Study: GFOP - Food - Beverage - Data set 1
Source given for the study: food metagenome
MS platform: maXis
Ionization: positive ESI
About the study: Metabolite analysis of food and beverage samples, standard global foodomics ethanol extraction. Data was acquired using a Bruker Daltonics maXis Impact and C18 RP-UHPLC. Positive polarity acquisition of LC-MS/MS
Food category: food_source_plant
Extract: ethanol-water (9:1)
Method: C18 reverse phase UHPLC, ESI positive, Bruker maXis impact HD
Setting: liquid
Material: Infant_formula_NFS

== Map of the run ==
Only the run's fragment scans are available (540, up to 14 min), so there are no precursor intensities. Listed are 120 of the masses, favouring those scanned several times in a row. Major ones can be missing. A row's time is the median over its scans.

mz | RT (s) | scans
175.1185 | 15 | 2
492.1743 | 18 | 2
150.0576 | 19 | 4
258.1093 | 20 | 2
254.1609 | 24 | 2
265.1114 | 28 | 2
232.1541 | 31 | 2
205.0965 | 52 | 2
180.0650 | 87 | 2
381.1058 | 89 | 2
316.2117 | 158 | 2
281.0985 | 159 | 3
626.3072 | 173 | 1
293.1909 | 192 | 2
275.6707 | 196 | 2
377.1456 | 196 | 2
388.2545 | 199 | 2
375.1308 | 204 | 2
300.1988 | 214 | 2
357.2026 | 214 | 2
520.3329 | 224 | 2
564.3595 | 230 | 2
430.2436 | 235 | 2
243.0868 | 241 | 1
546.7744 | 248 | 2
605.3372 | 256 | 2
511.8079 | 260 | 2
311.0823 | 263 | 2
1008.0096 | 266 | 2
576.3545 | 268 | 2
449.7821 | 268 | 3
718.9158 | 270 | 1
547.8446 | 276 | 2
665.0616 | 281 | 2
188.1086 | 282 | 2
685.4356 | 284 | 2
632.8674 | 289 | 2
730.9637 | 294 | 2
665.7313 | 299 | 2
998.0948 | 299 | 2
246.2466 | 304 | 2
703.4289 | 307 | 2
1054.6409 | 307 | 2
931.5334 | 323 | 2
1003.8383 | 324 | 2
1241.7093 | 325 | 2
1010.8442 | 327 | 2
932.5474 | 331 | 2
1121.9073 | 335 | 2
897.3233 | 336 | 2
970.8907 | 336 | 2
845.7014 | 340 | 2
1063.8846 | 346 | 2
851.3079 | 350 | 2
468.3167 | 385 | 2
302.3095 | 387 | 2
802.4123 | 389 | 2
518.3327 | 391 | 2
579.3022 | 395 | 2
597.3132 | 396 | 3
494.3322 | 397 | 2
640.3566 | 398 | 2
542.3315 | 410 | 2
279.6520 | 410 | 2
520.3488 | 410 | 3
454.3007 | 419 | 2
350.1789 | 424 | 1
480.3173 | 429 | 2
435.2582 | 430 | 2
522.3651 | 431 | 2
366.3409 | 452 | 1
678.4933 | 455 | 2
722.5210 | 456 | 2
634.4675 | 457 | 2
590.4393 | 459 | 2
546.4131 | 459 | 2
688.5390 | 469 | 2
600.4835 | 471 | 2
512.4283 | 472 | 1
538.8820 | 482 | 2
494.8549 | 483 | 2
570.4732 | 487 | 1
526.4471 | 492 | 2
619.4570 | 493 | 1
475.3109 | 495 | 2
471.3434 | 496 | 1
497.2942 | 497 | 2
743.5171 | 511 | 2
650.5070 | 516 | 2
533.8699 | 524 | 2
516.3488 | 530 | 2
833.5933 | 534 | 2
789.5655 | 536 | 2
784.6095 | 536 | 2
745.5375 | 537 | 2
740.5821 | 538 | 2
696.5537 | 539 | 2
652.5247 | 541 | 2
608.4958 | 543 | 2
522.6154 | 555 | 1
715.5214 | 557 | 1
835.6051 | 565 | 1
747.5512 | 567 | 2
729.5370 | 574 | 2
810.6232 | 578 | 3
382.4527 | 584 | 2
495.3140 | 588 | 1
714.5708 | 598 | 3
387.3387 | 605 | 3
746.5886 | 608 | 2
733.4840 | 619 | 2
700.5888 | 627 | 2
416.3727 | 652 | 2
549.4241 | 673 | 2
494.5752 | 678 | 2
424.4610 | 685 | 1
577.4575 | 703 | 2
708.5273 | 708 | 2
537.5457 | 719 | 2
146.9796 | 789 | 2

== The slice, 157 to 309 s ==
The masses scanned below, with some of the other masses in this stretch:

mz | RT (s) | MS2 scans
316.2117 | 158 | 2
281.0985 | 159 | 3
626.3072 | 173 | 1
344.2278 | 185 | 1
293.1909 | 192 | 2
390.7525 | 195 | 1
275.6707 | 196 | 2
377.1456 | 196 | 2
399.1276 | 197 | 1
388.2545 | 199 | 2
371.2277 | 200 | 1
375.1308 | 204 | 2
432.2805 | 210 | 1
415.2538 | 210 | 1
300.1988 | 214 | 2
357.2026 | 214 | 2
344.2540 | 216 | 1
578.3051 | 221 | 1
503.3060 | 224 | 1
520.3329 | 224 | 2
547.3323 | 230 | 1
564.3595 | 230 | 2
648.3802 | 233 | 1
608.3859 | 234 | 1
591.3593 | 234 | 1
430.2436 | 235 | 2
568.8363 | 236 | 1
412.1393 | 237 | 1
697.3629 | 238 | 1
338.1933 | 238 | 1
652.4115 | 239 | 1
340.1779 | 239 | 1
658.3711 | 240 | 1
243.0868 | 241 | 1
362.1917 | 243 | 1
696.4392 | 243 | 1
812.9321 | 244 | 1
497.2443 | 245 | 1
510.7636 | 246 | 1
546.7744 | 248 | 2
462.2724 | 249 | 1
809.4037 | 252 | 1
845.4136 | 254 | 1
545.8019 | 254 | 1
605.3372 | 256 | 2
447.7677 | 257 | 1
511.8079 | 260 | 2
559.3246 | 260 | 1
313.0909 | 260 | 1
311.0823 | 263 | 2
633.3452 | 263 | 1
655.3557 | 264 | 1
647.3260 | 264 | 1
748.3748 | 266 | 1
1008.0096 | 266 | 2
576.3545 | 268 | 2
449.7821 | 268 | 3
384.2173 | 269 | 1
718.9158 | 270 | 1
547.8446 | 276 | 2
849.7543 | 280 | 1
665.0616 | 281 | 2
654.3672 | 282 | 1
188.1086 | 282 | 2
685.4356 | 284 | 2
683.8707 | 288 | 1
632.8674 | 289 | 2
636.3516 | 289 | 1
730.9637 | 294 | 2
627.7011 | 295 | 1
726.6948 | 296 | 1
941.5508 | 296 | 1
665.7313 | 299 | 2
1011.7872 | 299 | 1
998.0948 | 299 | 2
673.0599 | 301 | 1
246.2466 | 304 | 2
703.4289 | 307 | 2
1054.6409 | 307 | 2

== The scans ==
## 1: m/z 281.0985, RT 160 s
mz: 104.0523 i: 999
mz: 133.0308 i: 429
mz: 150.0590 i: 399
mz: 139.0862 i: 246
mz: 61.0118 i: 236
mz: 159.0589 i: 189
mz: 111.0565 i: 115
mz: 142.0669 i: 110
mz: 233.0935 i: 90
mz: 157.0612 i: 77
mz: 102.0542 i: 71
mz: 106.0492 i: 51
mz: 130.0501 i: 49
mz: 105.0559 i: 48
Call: [M+H]+ of C10H20N2O3S2; probably H-met-met-oh, CSCCC(N)C(=O)NC(CCSC)C(=O)O or a near isomer. (p = 0.76).
Assigned peaks: 233.0935 C9H17N2O3S+; 159.0589 C6H11N2OS+; 157.0612 C6H9N2O3+; 150.0590 C5H12NO2S+; 142.0669 C7H12NS+; 139.0862 C7H11N2O+; 133.0308 C5H9O2S+; 130.0501 C5H8NO3+; 106.0492 C3H8NO3+; 104.0523 C4H10NS+; 102.0542 C4H8NO2+; 61.0118 C2H5S+

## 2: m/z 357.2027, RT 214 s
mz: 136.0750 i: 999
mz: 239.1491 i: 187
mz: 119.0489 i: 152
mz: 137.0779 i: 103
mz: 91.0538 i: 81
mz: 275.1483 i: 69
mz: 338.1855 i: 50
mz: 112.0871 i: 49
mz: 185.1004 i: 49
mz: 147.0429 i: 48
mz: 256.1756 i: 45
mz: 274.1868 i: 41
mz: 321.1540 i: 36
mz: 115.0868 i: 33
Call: Best ion formula, uncertain: C17H29N2O6+. This ion alone may not settle the call. (p = 0.56).
Assigned peaks: 275.1483 C13H23O6+; 239.1491 C10H23O6+; 147.0429 C9H7O2+; 136.0750 C8H10NO+; 119.0489 C8H7O+; 91.0538 C7H7+

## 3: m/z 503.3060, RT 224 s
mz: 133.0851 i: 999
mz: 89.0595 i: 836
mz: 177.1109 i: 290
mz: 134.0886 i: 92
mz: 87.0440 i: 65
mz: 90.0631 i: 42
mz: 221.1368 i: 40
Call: Level 2: undecaethylene glycol | C22H46O12 | [M+H]+ | OCCOCCOCCOCCOCCOCCOCCOCCOCCOCCOCCO.
Assigned peaks: 221.1368 C10H21O5+ from *CCOCCOCCOCCOCCO; 177.1109 C8H17O4+ from *CCOCCOCCOCCO; 133.0851 C6H13O3+ from *CCOCCOCCO; 89.0595 C4H9O2+ from *CCOCCO; 87.0440 C4H7O2+

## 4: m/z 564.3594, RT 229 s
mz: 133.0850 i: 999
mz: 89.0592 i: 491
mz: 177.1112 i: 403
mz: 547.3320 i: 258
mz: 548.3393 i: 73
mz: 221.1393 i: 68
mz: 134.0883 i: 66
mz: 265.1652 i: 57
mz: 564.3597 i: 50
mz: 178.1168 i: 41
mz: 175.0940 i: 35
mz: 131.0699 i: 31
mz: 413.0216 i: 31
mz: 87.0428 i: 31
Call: Putatively dodecaethylene glycol (C24H50O13, [M+NH4]+): OCCOCCOCCOCCOCCOCCOCCOCCOCCOCCOCCOCCO.
Assigned peaks: 564.3597 C24H54NO13+ precursor; 547.3320 C24H51O13+; 265.1652 C12H25O6+ from *CCOCCOCCOCCOCCOCCO; 221.1393 C10H21O5+ from *CCOCCOCCOCCOCCO; 177.1112 C8H17O4+ from *CCOCCOCCOCCO; 133.0850 C6H13O3+ from *CCOCCOCCO; 131.0699 C6H11O3+; 89.0592 C4H9O2+ from *CCOCCO; 87.0428 C4H7O2+

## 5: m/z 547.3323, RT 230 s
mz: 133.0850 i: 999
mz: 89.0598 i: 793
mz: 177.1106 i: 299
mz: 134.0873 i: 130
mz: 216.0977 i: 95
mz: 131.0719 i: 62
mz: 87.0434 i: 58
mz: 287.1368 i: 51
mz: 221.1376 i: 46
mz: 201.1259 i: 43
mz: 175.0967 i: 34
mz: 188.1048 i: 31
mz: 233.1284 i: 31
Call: Comes out with scan 4, and the two masses fit one molecule, C24H50O13, as [M+NH4]+ there and [M+H]+ here. That would make the ion C24H51O13+.
Assigned peaks: 221.1376 C10H21O5+; 201.1259 C14H17O+; 177.1106 C8H17O4+; 133.0850 C6H13O3+; 89.0598 C4H9O2+; 87.0434 C4H7O2+

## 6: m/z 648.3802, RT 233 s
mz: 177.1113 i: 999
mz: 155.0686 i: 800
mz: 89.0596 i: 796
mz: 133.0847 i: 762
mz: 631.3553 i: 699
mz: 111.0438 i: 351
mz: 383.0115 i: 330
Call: Likely formula C28H54O15 ([M+NH4]+, ion C28H58NO15+). (p = 0.91).
Chance of each structure for C28H54O15 [M+NH4]+: 0.12 O=C(O)CCCCC(=O)OCCOCCOCCOCCOCCOCCOCCOCCOCCOCCOCCO; 0.05 O=C(CCCCC(=O)OCCOCCOCCOCCOCCOCCO)OCCOCCOCCOCCOCCO (in silico); 0.05 OCCOCCOCCOCCOCCOCCOC1COC2C(OCCOCCOCCOCCOCCO)COC12 (in silico); 0.78 not listed
Assigned peaks: 631.3553 C28H55O15+; 177.1113 C8H17O4+; 155.0686 C8H11O3+; 133.0847 C6H13O3+; 111.0438 C6H7O2+; 89.0596 C4H9O2+

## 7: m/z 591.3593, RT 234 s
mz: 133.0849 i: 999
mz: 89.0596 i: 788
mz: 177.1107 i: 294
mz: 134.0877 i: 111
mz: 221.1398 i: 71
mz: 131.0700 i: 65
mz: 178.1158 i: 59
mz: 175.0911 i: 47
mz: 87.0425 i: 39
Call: C26H54O14, seen as [M+H]+. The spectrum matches HO-PEG13-OH, OCCOCCOCCOCCOCCOCCOCCOCCOCCOCCOCCOCCOCCO (MSI level 2).
Assigned peaks: 177.1107 C8H17O4+ from *CCOCCOCCOCCO; 133.0849 C6H13O3+ from *CCOCCOCCO; 131.0700 C6H11O3+; 89.0596 C4H9O2+ from *CCOCCO; 87.0425 C4H7O2+

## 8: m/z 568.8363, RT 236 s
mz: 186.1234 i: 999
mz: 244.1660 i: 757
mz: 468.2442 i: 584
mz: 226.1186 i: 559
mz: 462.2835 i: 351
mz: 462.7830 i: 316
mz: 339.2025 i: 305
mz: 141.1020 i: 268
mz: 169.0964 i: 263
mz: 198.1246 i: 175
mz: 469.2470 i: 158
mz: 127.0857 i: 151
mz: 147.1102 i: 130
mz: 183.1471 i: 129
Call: No annotation.

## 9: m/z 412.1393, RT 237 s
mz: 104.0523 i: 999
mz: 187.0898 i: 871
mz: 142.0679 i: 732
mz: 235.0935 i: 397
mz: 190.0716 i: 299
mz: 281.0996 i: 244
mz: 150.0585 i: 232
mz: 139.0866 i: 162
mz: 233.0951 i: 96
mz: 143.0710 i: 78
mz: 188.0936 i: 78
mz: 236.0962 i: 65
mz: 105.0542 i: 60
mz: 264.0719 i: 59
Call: [M+H]+ of C15H29N3O4S3; probably Met-Met-Met, CSCCC(N)C(=O)NC(CCSC)C(=O)NC(CCSC)C(=O)O or a near isomer. (p = 0.77).
Assigned peaks: 281.0996 C10H21N2O3S2+; 264.0719 C10H18NO3S2+; 235.0935 C9H19N2OS2+; 233.0951 C9H17N2O3S+; 190.0716 C8H16NS2+; 187.0898 C8H15N2OS+; 150.0585 C5H12NO2S+; 142.0679 C7H12NS+; 139.0866 C7H11N2O+; 104.0523 C4H10NS+

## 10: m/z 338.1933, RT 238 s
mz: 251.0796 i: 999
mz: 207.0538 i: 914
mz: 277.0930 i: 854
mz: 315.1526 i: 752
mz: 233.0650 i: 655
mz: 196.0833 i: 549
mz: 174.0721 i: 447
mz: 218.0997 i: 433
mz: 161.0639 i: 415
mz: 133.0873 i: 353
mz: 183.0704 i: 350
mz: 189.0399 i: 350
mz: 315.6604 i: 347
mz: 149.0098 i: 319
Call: The ion is C18H28NO5+. A better scan would help confirm this.

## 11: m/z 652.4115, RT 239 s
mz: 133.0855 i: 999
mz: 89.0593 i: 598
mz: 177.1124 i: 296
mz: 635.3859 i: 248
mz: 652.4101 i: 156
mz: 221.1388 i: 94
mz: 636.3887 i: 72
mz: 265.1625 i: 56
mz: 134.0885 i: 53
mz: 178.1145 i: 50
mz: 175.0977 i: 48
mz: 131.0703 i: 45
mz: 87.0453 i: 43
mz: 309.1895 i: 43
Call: Tentative: HO-PEG14-OH (C28H58O15, [M+NH4]+), OCCOCCOCCOCCOCCOCCOCCOCCOCCOCCOCCOCCOCCOCCO, or a close isomer.
Assigned peaks: 652.4101 C28H62NO15+ precursor; 635.3859 C28H59O15+; 221.1388 C10H21O5+; 177.1124 C8H17O4+; 133.0855 C6H13O3+; 131.0703 C6H11O3+; 89.0593 C4H9O2+

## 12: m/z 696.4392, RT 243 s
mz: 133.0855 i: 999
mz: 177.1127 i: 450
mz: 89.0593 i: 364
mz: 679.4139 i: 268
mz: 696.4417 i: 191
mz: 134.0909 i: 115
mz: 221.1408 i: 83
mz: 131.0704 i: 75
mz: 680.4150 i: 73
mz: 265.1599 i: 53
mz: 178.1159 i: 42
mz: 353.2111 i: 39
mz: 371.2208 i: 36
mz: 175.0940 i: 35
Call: [M+NH4]+ of C30H62O16, probably HO-PEG15-OH, OCCOCCOCCOCCOCCOCCOCCOCCOCCOCCOCCOCCOCCOCCOCCO. (p = 0.75).
Chance of each structure for C30H62O16 [M+NH4]+: 0.75 HO-PEG15-OH, OCCOCCOCCOCCOCCOCCOCCOCCOCCOCCOCCOCCOCCOCCOCCO; 0.25 not listed
Assigned peaks: 696.4417 C30H66NO16+ precursor; 679.4139 C30H63O16+; 265.1599 C19H21O+; 177.1127 C8H17O4+ from *CCOCCOCCOCCO; 133.0855 C6H13O3+ from *CCOCCOCCO; 131.0704 C6H11O3+; 89.0593 C4H9O2+ from *CCOCCO

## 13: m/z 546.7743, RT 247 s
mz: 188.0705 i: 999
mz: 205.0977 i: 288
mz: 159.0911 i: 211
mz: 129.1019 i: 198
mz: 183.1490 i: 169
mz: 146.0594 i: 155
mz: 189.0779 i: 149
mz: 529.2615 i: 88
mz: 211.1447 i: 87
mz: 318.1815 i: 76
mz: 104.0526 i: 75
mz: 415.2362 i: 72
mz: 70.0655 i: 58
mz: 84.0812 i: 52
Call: Fragments with one fitting formula: 84.0812 C5H10N+, 70.0655 C4H8N+.

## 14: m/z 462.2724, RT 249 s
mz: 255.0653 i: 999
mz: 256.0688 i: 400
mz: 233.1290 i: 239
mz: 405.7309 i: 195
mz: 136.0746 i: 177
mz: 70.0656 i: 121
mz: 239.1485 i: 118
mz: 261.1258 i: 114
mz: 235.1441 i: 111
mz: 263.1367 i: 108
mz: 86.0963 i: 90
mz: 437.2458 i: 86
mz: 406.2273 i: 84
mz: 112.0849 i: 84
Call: Fragments with one fitting formula: 86.0963 C5H12N+, 70.0656 C4H8N+.

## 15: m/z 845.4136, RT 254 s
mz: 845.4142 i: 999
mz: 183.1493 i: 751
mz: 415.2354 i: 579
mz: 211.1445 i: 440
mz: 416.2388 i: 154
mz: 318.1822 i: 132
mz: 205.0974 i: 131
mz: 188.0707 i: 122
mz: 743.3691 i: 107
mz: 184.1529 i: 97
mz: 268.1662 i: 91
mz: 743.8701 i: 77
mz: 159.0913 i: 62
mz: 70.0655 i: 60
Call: Best ion formula, uncertain: C46H58N6NaO8+. This ion alone may not settle the call. (p = 0.55).
Assigned peaks: 845.4142 C46H58N6NaO8+ precursor; 188.0707 C11H10NO2+; 183.1493 C10H19N2O+; 159.0913 C10H11N2+; 70.0655 C4H8N+

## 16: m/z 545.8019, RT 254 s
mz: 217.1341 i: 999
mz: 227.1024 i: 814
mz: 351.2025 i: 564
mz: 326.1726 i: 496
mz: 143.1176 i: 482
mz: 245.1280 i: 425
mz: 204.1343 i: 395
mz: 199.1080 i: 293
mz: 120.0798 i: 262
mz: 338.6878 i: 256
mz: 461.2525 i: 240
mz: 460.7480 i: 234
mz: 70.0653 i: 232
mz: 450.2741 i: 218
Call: Fragments with one fitting formula: 70.0653 C4H8N+. Often a marker: 70.0653 (proline immonium); isomers are possible.

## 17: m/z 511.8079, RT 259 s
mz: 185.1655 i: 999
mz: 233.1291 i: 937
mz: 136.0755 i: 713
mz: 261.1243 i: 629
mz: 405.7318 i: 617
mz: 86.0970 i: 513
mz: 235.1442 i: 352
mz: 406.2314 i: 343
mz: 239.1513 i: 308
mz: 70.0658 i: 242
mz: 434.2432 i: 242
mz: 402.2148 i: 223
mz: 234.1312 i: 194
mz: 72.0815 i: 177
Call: Fragments with one fitting formula: 86.0970 C5H12N+, 72.0815 C4H10N+, 70.0658 C4H8N+. Often a marker: 86.0970 (leucine or isoleucine immonium), 70.0658 (proline immonium); isomers are possible.

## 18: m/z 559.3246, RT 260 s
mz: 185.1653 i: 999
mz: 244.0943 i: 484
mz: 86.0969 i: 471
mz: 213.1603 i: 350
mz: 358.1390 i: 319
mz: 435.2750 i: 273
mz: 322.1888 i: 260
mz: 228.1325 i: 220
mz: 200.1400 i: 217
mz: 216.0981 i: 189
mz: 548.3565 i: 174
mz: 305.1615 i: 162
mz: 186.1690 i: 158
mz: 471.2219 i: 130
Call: Best ion formula, uncertain: C28H43N6O6+. A better scan would help confirm this. (p = 0.73).
Assigned peaks: 471.2219 C24H31N4O6+; 358.1390 C18H20N3O5+; 228.1325 C10H18N3O3+; 216.0981 C8H14N3O4+; 213.1603 C11H21N2O2+; 185.1653 C10H21N2O+; 86.0969 C5H12N+

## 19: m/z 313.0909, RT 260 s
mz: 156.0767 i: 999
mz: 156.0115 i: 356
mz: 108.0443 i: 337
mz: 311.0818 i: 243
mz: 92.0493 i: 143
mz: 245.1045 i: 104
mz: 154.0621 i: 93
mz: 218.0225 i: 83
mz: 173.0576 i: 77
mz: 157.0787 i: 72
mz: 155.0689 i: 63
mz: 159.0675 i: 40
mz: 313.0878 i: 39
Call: Formula candidates: C13H12F3N4O2+, score 0.14. Fragments with one fitting formula: 92.0493 C6H6N+.

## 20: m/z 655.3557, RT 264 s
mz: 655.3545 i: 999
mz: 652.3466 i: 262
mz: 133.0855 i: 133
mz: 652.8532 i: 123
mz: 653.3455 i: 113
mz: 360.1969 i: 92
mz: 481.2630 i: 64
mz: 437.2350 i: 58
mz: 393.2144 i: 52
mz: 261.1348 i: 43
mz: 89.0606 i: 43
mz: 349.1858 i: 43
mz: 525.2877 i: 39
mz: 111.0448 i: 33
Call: Fragments with one fitting formula: 111.0448 C6H7O2+, 89.0606 C4H9O2+. Often a marker: 89.0606 (polyethylene glycol unit); isomers are possible.

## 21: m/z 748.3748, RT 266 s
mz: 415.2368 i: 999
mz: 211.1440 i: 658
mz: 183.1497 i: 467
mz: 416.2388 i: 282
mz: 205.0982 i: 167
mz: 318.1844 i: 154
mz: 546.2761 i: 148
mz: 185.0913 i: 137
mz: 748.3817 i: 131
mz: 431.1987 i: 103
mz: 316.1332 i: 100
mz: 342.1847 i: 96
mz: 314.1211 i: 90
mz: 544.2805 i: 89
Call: Tentatively CSCCC(NC(=O)C(NC(=O)C(N)C(C)O)C(C)O)C(=O)N1CCCC1C(=O)NC(CC(C)C)C(=O)NC(Cc1c[nH]c2ccccc12)C(=O)O or a related isomer (C35H53N7O9S, [M+H]+). (p = 0.56). Likely class: Carboxylic acids and derivatives.
Assigned peaks: 211.1440 C11H19N2O2+; 185.0913 C8H13N2O3+; 183.1497 C10H19N2O+

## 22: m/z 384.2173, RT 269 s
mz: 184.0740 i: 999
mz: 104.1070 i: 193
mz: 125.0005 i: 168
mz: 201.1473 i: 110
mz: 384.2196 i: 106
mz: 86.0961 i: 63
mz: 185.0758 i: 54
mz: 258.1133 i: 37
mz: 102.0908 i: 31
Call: A weak lead: LPC 8:0, C16H34NO7P, [M+H]+. (p = 0.60).
Assigned peaks: 201.1473 C11H21O3+; 125.0005 C2H6O4P+; 104.1070 C5H14NO+; 86.0961 C5H12N+

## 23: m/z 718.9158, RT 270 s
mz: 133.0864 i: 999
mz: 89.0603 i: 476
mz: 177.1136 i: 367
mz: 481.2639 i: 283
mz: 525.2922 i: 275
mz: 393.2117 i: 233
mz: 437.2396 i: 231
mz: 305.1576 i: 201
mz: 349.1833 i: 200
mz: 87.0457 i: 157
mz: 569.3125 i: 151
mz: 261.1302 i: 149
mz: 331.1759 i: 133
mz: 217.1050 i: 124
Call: Fragments with one fitting formula: 89.0603 C4H9O2+. Often a marker: 89.0603 (polyethylene glycol unit); isomers are possible.

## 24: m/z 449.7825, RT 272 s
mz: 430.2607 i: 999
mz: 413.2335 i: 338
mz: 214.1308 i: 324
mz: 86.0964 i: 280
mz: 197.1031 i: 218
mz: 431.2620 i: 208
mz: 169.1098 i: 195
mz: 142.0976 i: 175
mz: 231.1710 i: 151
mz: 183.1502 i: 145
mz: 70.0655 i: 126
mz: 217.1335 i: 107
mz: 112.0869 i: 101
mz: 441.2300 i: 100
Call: Fragments with one fitting formula: 86.0964 C5H12N+, 70.0655 C4H8N+. Often a marker: 86.0964 (leucine or isoleucine immonium); isomers are possible.

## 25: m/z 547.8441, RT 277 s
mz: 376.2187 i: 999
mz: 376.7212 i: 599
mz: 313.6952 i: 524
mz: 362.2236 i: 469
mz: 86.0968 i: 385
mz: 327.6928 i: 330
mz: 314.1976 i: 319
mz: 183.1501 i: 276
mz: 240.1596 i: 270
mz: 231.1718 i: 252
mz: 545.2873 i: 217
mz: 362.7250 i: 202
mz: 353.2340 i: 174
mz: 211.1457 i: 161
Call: Fragments with one fitting formula: 86.0968 C5H12N+. Often a marker: 86.0968 (leucine or isoleucine immonium); isomers are possible.

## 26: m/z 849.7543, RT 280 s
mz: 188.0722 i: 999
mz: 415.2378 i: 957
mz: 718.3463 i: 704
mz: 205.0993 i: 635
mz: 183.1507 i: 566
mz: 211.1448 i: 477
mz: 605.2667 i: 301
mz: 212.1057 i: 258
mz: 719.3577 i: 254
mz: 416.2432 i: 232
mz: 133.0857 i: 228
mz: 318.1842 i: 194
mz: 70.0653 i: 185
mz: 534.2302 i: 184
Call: Fragments with one fitting formula: 70.0653 C4H8N+. Often a marker: 70.0653 (proline immonium); isomers are possible.

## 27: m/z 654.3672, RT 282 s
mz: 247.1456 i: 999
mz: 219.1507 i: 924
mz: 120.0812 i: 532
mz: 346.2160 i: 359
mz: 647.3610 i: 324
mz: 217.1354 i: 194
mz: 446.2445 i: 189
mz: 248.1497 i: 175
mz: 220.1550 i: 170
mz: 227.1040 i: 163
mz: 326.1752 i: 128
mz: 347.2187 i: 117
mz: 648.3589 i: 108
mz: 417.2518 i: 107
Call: Fragments with one fitting formula: 120.0812 C8H10N+. Often a marker: 120.0812 (phenylalanine immonium); isomers are possible.

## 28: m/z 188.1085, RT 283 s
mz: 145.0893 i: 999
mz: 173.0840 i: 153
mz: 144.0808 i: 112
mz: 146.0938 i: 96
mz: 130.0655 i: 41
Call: Best ion formula, uncertain: C12H14NO+. A better scan would help confirm this. (p = 0.75).
Assigned peaks: 144.0808 C10H10N+; 130.0655 C9H8N+

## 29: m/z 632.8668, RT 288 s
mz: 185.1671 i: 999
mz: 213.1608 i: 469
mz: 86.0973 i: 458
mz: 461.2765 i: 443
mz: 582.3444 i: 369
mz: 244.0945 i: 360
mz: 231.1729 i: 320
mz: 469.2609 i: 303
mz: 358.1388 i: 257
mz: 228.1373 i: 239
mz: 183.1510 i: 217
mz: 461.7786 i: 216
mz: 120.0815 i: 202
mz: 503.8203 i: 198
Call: Mass differences fit C5H7NO3 to 503.8203. Fragments with one fitting formula: 120.0815 C8H10N+, 86.0973 C5H12N+. Often a marker: 120.0815 (phenylalanine immonium), 86.0973 (leucine or isoleucine immonium); isomers are possible.

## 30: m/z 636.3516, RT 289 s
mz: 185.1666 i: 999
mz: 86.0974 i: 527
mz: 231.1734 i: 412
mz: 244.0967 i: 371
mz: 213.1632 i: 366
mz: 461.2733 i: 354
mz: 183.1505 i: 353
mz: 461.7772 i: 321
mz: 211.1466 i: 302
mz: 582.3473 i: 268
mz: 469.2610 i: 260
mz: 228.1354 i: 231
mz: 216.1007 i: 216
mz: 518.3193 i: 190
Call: Fragments with one fitting formula: 86.0974 C5H12N+. Often a marker: 86.0974 (leucine or isoleucine immonium); isomers are possible.

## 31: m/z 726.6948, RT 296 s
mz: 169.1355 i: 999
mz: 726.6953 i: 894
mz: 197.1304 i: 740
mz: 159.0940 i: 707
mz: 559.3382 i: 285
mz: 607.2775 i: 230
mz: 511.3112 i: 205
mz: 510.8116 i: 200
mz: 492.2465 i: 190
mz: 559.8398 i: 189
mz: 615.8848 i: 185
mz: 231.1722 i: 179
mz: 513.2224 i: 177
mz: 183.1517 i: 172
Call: Unassigned.

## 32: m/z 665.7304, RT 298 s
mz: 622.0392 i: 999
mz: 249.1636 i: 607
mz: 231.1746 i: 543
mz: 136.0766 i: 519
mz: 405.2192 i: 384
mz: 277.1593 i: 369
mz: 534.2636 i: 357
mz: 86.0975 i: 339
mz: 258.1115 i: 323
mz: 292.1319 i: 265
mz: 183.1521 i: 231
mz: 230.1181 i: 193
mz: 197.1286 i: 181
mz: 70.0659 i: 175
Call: Fragments with one fitting formula: 86.0975 C5H12N+, 70.0659 C4H8N+. Often a marker: 86.0975 (leucine or isoleucine immonium), 70.0659 (proline immonium); isomers are possible.

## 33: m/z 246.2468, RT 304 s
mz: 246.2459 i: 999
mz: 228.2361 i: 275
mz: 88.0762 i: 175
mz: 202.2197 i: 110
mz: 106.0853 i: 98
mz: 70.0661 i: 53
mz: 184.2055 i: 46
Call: Mass differences fit H2O to 228.2361.

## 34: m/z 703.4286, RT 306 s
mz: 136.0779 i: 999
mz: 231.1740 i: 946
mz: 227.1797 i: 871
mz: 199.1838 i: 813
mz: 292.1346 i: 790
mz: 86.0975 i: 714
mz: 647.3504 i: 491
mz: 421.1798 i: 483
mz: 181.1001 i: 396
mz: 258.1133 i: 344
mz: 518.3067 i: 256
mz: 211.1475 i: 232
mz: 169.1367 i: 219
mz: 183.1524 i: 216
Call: Fragments with one fitting formula: 86.0975 C5H12N+. Often a marker: 86.0975 (leucine or isoleucine immonium); isomers are possible.

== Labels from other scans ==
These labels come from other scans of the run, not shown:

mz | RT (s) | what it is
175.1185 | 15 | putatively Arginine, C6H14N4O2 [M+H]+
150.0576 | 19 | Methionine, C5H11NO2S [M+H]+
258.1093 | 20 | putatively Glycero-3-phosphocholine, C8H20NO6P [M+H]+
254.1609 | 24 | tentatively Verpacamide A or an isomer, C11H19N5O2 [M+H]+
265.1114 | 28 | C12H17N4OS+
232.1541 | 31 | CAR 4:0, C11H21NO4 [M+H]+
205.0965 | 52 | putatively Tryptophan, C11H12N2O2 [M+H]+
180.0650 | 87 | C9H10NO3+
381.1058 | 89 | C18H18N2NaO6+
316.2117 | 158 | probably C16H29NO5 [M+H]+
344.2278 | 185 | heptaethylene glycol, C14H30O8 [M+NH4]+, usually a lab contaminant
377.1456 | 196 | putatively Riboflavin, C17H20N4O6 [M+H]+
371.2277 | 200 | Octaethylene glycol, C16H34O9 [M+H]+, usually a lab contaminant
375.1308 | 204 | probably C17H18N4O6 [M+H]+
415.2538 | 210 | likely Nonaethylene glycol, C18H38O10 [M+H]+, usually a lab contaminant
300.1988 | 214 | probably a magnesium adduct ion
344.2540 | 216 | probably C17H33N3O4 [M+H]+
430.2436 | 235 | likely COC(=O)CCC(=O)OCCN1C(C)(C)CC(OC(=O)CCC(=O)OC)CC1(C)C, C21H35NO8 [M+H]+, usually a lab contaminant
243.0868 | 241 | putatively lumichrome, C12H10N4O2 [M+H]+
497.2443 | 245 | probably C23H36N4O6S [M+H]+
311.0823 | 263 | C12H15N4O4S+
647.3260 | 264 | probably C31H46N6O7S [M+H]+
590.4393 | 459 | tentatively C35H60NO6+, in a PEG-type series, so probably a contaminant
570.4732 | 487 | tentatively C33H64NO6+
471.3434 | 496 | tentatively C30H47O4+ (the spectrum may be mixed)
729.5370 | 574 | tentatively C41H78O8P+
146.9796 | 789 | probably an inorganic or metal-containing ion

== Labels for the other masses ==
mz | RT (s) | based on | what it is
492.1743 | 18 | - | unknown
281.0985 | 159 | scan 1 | likely H-met-met-oh or an isomer, C10H20N2O3S2 [M+H]+
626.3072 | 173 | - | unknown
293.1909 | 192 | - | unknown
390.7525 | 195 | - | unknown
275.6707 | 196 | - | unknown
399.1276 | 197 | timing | probably [M+Na]+ of the molecule that gives 377.1456 (putatively Riboflavin)
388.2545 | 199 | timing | probably [M+NH4]+ of the molecule that gives 371.2277 (Octaethylene glycol), usually a lab contaminant
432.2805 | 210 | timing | probably [M+NH4]+ of the molecule that gives 415.2538 (likely Nonaethylene glycol), usually a lab contaminant
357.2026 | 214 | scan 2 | tentatively C17H29N2O6+
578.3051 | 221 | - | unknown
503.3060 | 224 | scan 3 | putatively undecaethylene glycol, C22H46O12 [M+H]+, usually a lab contaminant
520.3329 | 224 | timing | probably [M+NH4]+ of the molecule that gives 503.3060 (putatively undecaethylene glycol), usually a lab contaminant
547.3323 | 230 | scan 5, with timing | probably [M+H]+ of the molecule that gives 564.3595 (putatively dodecaethylene glycol), usually a lab contaminant
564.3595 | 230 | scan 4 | putatively dodecaethylene glycol, C24H50O13 [M+NH4]+, usually a lab contaminant
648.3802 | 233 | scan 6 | probably C28H54O15 [M+NH4]+
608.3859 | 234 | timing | probably [M+NH4]+ of the molecule that gives 591.3593 (putatively HO-PEG13-OH), usually a lab contaminant
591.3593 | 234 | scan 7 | putatively HO-PEG13-OH, C26H54O14 [M+H]+, usually a lab contaminant
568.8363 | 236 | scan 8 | unknown
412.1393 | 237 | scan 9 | likely Met-Met-Met or an isomer, C15H29N3O4S3 [M+H]+
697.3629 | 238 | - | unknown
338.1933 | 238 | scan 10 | probably C18H28NO5+
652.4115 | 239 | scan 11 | tentatively HO-PEG14-OH or an isomer, C28H58O15 [M+NH4]+, usually a lab contaminant
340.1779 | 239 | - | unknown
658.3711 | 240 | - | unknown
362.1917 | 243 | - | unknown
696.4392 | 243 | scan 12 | likely HO-PEG15-OH, C30H62O16 [M+NH4]+, usually a lab contaminant
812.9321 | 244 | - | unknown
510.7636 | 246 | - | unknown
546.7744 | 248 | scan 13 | unknown
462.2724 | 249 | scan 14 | unknown
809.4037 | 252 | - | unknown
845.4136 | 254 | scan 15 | tentatively C46H58N6NaO8+
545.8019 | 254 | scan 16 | unknown
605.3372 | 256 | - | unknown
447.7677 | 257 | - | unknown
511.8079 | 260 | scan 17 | unknown
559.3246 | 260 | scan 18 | tentatively C28H43N6O6+
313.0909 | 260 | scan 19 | unknown
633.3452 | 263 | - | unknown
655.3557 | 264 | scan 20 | unknown
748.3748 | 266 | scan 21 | tentatively CSCCC(NC(=O)C(NC(=O)C(N)C(C)O)C(C)O)C(=O)N1CCCC1C(=O)NC(CC(C)C)C(=O)NC(Cc1c[nH]c2ccccc12)C(=O)O or an isomer, C35H53N7O9S [M+H]+
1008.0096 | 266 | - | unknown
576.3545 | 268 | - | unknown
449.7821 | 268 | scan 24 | unknown
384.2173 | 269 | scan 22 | tentatively LPC 8:0, C16H34NO7P [M+H]+
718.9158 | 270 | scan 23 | unknown
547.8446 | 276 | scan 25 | unknown
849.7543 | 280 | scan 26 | unknown
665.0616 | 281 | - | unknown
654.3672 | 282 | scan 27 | unknown
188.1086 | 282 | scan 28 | tentatively C12H14NO+
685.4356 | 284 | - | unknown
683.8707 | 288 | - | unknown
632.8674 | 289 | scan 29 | unknown
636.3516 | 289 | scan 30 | unknown
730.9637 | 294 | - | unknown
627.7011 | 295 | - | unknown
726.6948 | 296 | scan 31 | unknown
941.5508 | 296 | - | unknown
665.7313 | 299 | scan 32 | unknown
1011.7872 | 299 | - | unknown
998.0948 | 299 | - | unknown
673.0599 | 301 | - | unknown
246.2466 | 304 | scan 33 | unknown
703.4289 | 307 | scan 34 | unknown
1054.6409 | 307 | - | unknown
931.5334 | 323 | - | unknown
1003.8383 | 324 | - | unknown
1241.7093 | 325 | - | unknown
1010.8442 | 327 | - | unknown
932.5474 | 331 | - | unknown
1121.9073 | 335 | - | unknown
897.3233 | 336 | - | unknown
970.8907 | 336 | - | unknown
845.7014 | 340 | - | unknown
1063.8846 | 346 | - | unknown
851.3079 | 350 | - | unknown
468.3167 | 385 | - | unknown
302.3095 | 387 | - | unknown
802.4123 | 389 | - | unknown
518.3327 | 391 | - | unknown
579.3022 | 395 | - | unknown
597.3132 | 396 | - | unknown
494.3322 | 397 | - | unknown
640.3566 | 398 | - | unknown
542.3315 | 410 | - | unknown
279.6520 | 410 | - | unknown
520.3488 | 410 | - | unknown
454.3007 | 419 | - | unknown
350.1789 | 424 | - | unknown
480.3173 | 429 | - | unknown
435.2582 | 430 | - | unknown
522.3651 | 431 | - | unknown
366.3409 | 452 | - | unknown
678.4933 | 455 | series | probably a PEG-type polymer or detergent, one of a series 44.026 Da apart in neutral mass
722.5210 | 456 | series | probably a PEG-type polymer or detergent, one of a series 44.026 Da apart in neutral mass
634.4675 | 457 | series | probably a PEG-type polymer or detergent, one of a series 44.026 Da apart in neutral mass
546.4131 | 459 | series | probably a PEG-type polymer or detergent, one of a series 44.026 Da apart in neutral mass
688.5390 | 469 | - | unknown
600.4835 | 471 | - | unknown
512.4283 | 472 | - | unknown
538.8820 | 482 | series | probably a PEG-type polymer or detergent, one of a series 44.026 Da apart in neutral mass
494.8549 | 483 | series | probably a PEG-type polymer or detergent, one of a series 44.026 Da apart in neutral mass
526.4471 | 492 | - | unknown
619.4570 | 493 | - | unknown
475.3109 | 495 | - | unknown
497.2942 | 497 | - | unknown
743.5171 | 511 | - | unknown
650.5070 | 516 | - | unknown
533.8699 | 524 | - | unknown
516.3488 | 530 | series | probably a PEG-type polymer or detergent, one of a series 44.026 Da apart in neutral mass
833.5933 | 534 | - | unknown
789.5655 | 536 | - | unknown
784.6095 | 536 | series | probably a PEG-type polymer or detergent, one of a series 44.026 Da apart in neutral mass
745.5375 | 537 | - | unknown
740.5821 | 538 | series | probably a PEG-type polymer or detergent, one of a series 44.026 Da apart in neutral mass
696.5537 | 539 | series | probably a PEG-type polymer or detergent, one of a series 44.026 Da apart in neutral mass
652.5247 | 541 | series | probably a PEG-type polymer or detergent, one of a series 44.026 Da apart in neutral mass
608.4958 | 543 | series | probably a PEG-type polymer or detergent, one of a series 44.026 Da apart in neutral mass
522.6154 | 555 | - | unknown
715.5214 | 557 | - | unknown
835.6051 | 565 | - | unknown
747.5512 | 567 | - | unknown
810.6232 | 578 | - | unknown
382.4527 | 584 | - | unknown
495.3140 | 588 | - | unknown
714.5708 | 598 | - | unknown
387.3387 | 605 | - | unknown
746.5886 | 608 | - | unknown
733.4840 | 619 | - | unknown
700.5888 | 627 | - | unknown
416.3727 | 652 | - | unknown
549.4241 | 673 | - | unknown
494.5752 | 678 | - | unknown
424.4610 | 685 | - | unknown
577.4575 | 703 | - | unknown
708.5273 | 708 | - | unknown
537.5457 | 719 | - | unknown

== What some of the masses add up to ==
- At 196 s, 2 masses probably come from one molecule, putatively Riboflavin (C17H20N4O6): 377.1456 [M+H]+ and 399.1276 [M+Na]+.
- At 200 s, 2 masses probably come from one molecule, Octaethylene glycol (C16H34O9), usually a lab contaminant: 371.2277 [M+H]+ and 388.2545 [M+NH4]+.
- At 210 s, 2 masses probably come from one molecule, likely Nonaethylene glycol (C18H38O10), usually a lab contaminant: 415.2538 [M+H]+ and 432.2805 [M+NH4]+.
- At 224 s, 2 masses probably come from one molecule, putatively undecaethylene glycol (C22H46O12), usually a lab contaminant: 503.3060 [M+H]+ and 520.3329 [M+NH4]+.
- At 230 s, 2 masses probably come from one molecule, putatively dodecaethylene glycol (C24H50O13), usually a lab contaminant: 564.3595 [M+NH4]+ and 547.3323 [M+H]+.
- At 234 s, 2 masses probably come from one molecule, putatively HO-PEG13-OH (C26H54O14), usually a lab contaminant: 591.3593 [M+H]+ and 608.3859 [M+NH4]+.